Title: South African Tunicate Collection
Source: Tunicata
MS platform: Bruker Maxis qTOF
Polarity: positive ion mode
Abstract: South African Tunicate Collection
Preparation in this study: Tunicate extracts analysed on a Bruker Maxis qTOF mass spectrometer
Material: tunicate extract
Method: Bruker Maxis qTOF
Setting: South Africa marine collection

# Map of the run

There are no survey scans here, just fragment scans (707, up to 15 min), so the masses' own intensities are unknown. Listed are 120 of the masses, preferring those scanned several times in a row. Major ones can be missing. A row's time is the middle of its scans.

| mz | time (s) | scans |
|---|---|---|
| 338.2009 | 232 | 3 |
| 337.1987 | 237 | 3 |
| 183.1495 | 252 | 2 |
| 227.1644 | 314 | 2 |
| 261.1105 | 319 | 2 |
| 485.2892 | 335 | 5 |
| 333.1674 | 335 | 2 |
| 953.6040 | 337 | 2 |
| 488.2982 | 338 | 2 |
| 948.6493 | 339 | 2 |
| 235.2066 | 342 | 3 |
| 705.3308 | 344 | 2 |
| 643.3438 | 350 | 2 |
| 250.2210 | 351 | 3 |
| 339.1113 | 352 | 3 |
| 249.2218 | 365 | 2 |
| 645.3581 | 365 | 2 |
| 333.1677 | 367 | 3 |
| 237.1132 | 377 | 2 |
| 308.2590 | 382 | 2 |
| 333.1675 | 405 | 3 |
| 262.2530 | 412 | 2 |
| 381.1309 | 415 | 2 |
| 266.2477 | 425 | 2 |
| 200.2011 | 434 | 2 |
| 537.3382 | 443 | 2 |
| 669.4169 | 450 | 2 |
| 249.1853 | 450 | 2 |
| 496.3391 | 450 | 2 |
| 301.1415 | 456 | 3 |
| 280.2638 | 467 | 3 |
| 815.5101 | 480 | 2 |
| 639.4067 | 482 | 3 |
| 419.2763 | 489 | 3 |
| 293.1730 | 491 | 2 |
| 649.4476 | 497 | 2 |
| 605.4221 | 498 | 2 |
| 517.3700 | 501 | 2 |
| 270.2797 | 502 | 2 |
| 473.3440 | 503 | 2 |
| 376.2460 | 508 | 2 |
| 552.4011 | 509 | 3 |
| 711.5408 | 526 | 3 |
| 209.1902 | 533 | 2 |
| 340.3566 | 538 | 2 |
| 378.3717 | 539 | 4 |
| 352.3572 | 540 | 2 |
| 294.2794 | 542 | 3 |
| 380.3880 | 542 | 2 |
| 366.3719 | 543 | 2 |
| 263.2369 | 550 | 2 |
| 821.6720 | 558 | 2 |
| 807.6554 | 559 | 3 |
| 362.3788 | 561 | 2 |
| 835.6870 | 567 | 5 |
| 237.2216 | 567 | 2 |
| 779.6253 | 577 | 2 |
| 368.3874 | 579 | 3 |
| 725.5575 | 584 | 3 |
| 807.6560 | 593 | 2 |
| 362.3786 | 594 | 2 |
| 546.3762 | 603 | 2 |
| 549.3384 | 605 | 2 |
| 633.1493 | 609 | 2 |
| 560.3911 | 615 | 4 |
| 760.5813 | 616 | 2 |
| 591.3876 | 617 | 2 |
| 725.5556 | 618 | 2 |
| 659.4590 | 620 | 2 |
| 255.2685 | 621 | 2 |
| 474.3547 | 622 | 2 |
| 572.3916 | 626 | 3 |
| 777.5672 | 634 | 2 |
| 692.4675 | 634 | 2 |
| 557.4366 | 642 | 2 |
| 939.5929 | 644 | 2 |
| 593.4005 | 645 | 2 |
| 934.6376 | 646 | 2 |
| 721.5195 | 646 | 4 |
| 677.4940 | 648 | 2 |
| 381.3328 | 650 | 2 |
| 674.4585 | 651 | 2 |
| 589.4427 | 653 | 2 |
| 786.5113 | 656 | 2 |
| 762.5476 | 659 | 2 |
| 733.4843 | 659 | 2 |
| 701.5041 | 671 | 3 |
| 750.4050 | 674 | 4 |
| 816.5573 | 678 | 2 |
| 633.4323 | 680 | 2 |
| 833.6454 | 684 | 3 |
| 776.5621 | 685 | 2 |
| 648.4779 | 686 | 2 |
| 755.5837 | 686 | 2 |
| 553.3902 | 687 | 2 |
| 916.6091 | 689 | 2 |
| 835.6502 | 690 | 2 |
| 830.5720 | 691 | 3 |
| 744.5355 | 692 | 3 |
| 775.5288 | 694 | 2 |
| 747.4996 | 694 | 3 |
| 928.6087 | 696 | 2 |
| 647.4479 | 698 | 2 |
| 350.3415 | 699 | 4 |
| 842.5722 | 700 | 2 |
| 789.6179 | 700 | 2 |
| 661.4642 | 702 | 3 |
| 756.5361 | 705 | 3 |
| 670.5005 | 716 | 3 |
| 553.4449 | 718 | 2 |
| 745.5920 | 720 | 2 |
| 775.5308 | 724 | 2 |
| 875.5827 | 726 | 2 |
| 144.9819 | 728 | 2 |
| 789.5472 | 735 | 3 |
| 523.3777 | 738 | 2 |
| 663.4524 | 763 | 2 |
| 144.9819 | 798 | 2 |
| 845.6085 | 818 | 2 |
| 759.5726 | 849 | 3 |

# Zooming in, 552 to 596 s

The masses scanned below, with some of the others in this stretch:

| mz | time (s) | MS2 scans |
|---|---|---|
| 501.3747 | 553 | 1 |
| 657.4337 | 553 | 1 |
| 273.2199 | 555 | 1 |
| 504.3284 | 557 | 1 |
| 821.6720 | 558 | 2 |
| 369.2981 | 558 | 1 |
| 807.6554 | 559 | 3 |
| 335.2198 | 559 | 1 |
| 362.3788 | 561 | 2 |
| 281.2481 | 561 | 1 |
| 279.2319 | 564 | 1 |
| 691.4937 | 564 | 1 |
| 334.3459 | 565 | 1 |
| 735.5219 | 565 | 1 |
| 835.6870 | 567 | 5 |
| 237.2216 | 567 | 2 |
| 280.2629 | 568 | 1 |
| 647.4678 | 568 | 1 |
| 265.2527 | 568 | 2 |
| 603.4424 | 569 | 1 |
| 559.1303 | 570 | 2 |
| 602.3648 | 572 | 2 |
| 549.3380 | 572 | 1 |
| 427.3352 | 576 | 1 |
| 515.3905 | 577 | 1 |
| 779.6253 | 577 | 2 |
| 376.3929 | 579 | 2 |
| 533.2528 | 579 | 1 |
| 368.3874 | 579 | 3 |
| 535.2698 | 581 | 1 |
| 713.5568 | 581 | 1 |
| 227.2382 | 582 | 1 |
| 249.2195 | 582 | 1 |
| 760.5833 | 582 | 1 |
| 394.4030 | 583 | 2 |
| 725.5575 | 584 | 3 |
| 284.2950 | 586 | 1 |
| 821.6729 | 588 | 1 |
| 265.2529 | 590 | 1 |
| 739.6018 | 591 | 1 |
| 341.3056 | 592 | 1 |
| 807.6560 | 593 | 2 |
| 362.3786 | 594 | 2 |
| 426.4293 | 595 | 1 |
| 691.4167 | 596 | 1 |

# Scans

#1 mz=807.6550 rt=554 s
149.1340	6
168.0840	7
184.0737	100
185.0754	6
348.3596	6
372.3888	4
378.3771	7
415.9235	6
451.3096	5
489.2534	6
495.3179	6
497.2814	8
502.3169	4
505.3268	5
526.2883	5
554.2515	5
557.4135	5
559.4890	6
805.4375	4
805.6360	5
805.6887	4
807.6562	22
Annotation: Best ion formula, uncertain: C44H92N2O8P+.
Peaks:
149.1340 C11H17+
184.0737 C5H15NO4P+
495.3179 C23H48N2O7P+
559.4890 C33H68O4P+
807.6562 C44H92N2O8P+ (precursor)

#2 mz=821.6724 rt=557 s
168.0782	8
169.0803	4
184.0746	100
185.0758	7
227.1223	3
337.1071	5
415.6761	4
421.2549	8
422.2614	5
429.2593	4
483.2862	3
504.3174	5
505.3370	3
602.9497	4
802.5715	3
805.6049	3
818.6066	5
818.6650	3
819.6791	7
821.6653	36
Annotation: Best ion formula, uncertain: C45H94N2O8P+.
Peaks:
168.0782 C5H15NO3P+

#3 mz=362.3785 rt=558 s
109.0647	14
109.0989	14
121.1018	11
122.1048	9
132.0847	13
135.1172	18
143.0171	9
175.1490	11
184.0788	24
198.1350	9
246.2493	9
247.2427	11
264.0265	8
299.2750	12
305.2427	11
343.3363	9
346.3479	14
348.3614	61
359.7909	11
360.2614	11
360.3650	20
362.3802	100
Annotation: Best ion formula, uncertain: C25H48N+.

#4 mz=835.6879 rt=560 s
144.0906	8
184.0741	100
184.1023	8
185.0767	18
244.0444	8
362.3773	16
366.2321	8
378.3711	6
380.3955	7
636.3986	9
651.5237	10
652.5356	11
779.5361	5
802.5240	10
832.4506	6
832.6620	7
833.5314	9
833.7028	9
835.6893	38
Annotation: Best ion formula, uncertain: C46H96N2O8P+.
Peaks:
184.0741 C5H15NO4P+
362.3773 C25H48N+
378.3711 C25H48NO+
835.6893 C46H96N2O8P+ (precursor)

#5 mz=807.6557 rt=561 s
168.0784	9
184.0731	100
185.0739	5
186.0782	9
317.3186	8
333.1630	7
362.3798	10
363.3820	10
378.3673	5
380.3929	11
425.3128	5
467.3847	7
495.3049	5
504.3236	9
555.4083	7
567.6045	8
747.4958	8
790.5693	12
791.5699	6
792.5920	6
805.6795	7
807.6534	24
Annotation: Best ion formula, uncertain: C44H92N2O8P+.
Peaks:
168.0784 C5H15NO3P+
184.0731 C5H15NO4P+
362.3798 C25H48N+
467.3847 C25H56O5P+
807.6534 C44H92N2O8P+ (precursor)

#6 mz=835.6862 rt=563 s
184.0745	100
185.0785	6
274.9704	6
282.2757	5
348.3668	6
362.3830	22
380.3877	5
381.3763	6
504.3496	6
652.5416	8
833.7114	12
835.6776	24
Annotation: Best ion formula, uncertain: C46H96N2O8P+.
Peaks:
184.0745 C5H15NO4P+
380.3877 C25H50NO+
381.3763 C25H49O2+

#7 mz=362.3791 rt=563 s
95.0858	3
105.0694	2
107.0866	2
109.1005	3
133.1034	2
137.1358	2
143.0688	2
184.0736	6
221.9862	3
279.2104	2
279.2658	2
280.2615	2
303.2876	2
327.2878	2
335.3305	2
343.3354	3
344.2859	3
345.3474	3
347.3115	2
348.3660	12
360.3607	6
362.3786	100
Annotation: By mass alone: 107.0866 C8H11+, 95.0858 C7H11+.

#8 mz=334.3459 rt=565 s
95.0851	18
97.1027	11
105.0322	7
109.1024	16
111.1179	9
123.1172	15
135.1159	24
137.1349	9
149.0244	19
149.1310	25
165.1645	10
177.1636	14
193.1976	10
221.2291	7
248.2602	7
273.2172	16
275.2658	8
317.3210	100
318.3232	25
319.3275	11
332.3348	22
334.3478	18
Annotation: Best ion formula, uncertain: C23H44N+.
Peaks:
95.0851 C7H11+
97.1027 C7H13+
109.1024 C8H13+
111.1179 C8H15+
123.1172 C9H15+
135.1159 C10H15+
165.1645 C12H21+
177.1636 C13H21+
317.3210 C23H41+ (NH3 lost)
334.3478 C23H44N+ (precursor)

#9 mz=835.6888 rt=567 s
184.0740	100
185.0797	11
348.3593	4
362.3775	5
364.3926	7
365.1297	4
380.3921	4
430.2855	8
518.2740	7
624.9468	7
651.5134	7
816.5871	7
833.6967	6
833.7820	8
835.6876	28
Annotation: Best ion formula, uncertain: C46H96N2O8P+.
Peaks:
184.0740 C5H15NO4P+
362.3775 C25H48N+
364.3926 C25H50N+
380.3921 C25H50NO+
651.5134 C34H72N2O7P+
835.6876 C46H96N2O8P+ (precursor)

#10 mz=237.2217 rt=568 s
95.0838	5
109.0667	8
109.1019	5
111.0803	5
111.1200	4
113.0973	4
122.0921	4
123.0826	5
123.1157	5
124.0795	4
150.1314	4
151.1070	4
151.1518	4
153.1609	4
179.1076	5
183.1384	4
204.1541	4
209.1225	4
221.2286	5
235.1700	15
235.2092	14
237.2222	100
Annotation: C16H29O+; most likely C16H28O as [M+H]+. No structure assigned.

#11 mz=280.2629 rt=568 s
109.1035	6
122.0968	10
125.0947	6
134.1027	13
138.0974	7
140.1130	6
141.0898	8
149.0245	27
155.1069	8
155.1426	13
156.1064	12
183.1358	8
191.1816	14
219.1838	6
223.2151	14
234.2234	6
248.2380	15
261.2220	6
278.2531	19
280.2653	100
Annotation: Best ion formula, uncertain: C18H34NO+. Another ion of the same compound would help confirm this.

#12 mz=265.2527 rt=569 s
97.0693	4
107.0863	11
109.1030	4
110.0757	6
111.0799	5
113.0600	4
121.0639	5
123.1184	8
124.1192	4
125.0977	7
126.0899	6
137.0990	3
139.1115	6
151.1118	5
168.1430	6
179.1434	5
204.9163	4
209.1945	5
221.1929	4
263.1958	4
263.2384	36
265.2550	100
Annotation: Best ion formula, uncertain: C18H33O+.

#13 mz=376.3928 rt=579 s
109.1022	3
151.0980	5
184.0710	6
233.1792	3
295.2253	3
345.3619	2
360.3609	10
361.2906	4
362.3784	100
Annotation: Ion formula C26H50N+; adduct and structure open.
Peaks:
360.3609 C25H46N+ (CH4 lost)
362.3784 C25H48N+ (CH2 lost)

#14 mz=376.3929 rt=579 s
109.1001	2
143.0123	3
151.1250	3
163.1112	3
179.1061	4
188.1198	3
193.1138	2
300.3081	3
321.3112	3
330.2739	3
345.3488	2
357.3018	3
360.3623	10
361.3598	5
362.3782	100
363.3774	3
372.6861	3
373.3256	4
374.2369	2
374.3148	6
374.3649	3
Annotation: Ion formula C26H50N+; adduct and structure open. Another ion of the same compound would help confirm this.
Peaks:
360.3623 C25H46N+ (CH4 lost)
362.3782 C25H48N+ (CH2 lost)

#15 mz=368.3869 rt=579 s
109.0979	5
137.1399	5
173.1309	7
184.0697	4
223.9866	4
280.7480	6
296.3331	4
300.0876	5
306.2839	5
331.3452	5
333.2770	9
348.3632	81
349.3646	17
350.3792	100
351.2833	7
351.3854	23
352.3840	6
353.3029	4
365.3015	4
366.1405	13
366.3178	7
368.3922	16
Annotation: C24H50NO+; most likely C24H49NO as [M+H]+. No structure assigned.

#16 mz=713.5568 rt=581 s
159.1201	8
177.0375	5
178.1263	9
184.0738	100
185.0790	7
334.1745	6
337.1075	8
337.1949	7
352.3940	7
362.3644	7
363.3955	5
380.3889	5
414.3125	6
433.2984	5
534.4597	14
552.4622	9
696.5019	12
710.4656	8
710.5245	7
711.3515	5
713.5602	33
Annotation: Best ion formula, uncertain: C40H78N2O6P+. A better scan would help confirm this.
Peaks:
184.0738 C5H15NO4P+
352.3940 C24H50N+
380.3889 C25H50NO+
414.3125 C23H45NO3P+
713.5602 C40H78N2O6P+ (precursor)

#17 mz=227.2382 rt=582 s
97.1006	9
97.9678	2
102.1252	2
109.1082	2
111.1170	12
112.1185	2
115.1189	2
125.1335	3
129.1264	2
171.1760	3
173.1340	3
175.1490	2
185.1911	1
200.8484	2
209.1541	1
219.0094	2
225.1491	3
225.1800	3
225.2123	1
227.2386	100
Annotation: C15H31O+; most likely C15H30O as [M+H]+. No structure assigned. Class: Organooxygen compounds. A better scan would help confirm this.
Peaks:
97.1006 C7H13+
111.1170 C8H15+
125.1335 C9H17+
129.1264 C8H17O+ (C7H14 lost)
171.1760 C11H23O+ (C4H8 lost)
185.1911 C12H25O+ (C3H6 lost)
227.2386 C15H31O+ (precursor)
Candidates for C15H30O [M+H]+, with the chance of each:
2-pentadecanone, CCCCCCCCCCCCCC(C)=O: 6%
8-pentadecanone, CCCCCCCC(=O)CCCCCCC: 6%
other: 88%

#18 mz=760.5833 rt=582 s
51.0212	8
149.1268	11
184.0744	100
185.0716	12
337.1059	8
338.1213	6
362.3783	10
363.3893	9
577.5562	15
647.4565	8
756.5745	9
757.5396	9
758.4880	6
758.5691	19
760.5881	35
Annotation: PC 34:1, C42H82NO8P, [M+H]+; phosphatidylcholine by its class-specific fragments.
Peaks:
184.0744 C5H15NO4P+
362.3783 C25H48N+
577.5562 C38H73O3+
760.5881 C42H83NO8P+ (precursor)

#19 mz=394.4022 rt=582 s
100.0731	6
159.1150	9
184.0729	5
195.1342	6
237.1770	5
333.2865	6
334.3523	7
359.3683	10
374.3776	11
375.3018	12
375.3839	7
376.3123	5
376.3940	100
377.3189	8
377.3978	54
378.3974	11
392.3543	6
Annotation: Ion formula C26H52NO+; adduct and structure open.
Peaks:
359.3683 C26H47+ (H2O + NH3 lost)
376.3940 C26H50N+ (H2O lost)

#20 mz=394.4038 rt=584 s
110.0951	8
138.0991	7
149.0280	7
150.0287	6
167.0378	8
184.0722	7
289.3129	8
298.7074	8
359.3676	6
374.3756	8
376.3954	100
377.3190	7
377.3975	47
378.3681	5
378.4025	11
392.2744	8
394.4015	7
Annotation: Best ion formula, uncertain: C26H52NO+. Another ion of the same compound would help confirm this.
Peaks:
359.3676 C26H47+ (H2O + NH3 lost)
376.3954 C26H50N+ (H2O lost)
394.4015 C26H52NO+ (precursor)

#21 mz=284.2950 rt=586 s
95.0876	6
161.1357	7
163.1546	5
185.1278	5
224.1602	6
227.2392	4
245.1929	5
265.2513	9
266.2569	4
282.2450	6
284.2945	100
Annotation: Best ion formula, uncertain: C18H38NO+.

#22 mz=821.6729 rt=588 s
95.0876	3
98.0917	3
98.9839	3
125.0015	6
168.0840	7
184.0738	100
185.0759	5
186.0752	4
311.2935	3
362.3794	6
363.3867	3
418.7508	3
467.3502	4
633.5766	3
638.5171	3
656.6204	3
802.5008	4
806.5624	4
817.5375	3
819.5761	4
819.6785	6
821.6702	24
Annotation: Best ion formula, uncertain: C45H94N2O8P+.
Peaks:
184.0738 C5H15NO4P+
186.0752 C8H12NO4+
362.3794 C25H48N+
821.6702 C45H94N2O8P+ (precursor)

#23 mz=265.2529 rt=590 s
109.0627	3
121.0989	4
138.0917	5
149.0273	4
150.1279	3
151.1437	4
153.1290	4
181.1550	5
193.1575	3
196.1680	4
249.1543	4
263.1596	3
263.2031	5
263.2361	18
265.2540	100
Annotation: Best ion formula, uncertain: C18H33O+. A better scan would help confirm this.

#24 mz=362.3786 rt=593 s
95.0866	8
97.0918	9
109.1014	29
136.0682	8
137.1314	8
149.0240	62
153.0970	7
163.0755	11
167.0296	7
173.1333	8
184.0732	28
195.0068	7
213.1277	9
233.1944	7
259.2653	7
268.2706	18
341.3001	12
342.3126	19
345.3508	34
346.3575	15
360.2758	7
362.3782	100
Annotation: Mass differences fit NH3 to 345.3508. By mass alone: 109.1014 C8H13+, 95.0866 C7H11+.

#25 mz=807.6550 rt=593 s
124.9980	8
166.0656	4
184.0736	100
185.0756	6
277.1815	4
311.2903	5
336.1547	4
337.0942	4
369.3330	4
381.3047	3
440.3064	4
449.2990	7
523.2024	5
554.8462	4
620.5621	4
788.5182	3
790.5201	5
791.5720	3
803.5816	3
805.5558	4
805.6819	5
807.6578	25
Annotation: Best ion formula, uncertain: C44H92N2O8P+. Class: Glycerophospholipids.
Peaks:
124.9980 C4HN2O3+
166.0656 C12H8N+
184.0736 C5H15NO4P+
807.6578 C44H92N2O8P+ (precursor)

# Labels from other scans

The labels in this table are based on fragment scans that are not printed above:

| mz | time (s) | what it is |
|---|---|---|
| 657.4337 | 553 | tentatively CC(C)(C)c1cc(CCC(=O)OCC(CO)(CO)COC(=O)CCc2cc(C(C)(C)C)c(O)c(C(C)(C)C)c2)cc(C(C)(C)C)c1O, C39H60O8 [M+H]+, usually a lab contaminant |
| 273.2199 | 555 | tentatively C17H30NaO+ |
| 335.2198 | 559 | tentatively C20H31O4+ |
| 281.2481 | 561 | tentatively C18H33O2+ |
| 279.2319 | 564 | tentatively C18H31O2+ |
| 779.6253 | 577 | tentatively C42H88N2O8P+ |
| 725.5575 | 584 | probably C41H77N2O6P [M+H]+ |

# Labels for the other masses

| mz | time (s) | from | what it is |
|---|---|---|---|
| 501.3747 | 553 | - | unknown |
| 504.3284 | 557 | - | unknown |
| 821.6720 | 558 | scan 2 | tentatively C45H94N2O8P+ |
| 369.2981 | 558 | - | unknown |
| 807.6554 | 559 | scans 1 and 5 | tentatively C44H92N2O8P+ |
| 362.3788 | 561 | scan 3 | tentatively C25H48N+ |
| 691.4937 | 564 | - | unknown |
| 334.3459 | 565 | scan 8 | tentatively C23H44N+ |
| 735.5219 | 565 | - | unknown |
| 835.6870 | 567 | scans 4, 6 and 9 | tentatively C46H96N2O8P+ |
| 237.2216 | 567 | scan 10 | probably C16H28O [M+H]+ |
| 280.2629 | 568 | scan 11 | tentatively C18H34NO+ |
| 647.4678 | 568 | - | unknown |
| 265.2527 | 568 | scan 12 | tentatively C18H33O+ |
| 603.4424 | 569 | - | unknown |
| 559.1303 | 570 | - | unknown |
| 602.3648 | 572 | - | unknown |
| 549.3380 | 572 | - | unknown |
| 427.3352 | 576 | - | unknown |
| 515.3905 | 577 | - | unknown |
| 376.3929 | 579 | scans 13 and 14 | C26H50N+ |
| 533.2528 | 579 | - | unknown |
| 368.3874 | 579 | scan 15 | probably C24H49NO [M+H]+ |
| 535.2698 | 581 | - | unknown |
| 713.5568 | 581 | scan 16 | tentatively C40H78N2O6P+ |
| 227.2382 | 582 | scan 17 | probably C15H30O [M+H]+ |
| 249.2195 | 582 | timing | probably [M+Na]+ of the molecule that gives 227.2382 (C15H30O) |
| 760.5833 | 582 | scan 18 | PC 34:1, C42H82NO8P [M+H]+ |
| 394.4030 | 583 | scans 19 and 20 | C26H52NO+ |
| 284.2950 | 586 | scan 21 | tentatively C18H38NO+ |
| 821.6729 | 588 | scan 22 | tentatively C45H94N2O8P+ |
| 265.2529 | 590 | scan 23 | tentatively C18H33O+ |
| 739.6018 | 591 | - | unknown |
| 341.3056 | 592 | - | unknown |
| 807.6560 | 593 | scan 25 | tentatively C44H92N2O8P+ |
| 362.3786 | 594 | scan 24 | unknown |
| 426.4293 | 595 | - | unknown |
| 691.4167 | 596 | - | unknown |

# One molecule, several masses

- At 582 s, 2 masses probably come from one molecule, C15H30O: 227.2382 [M+H]+ and 249.2195 [M+Na]+.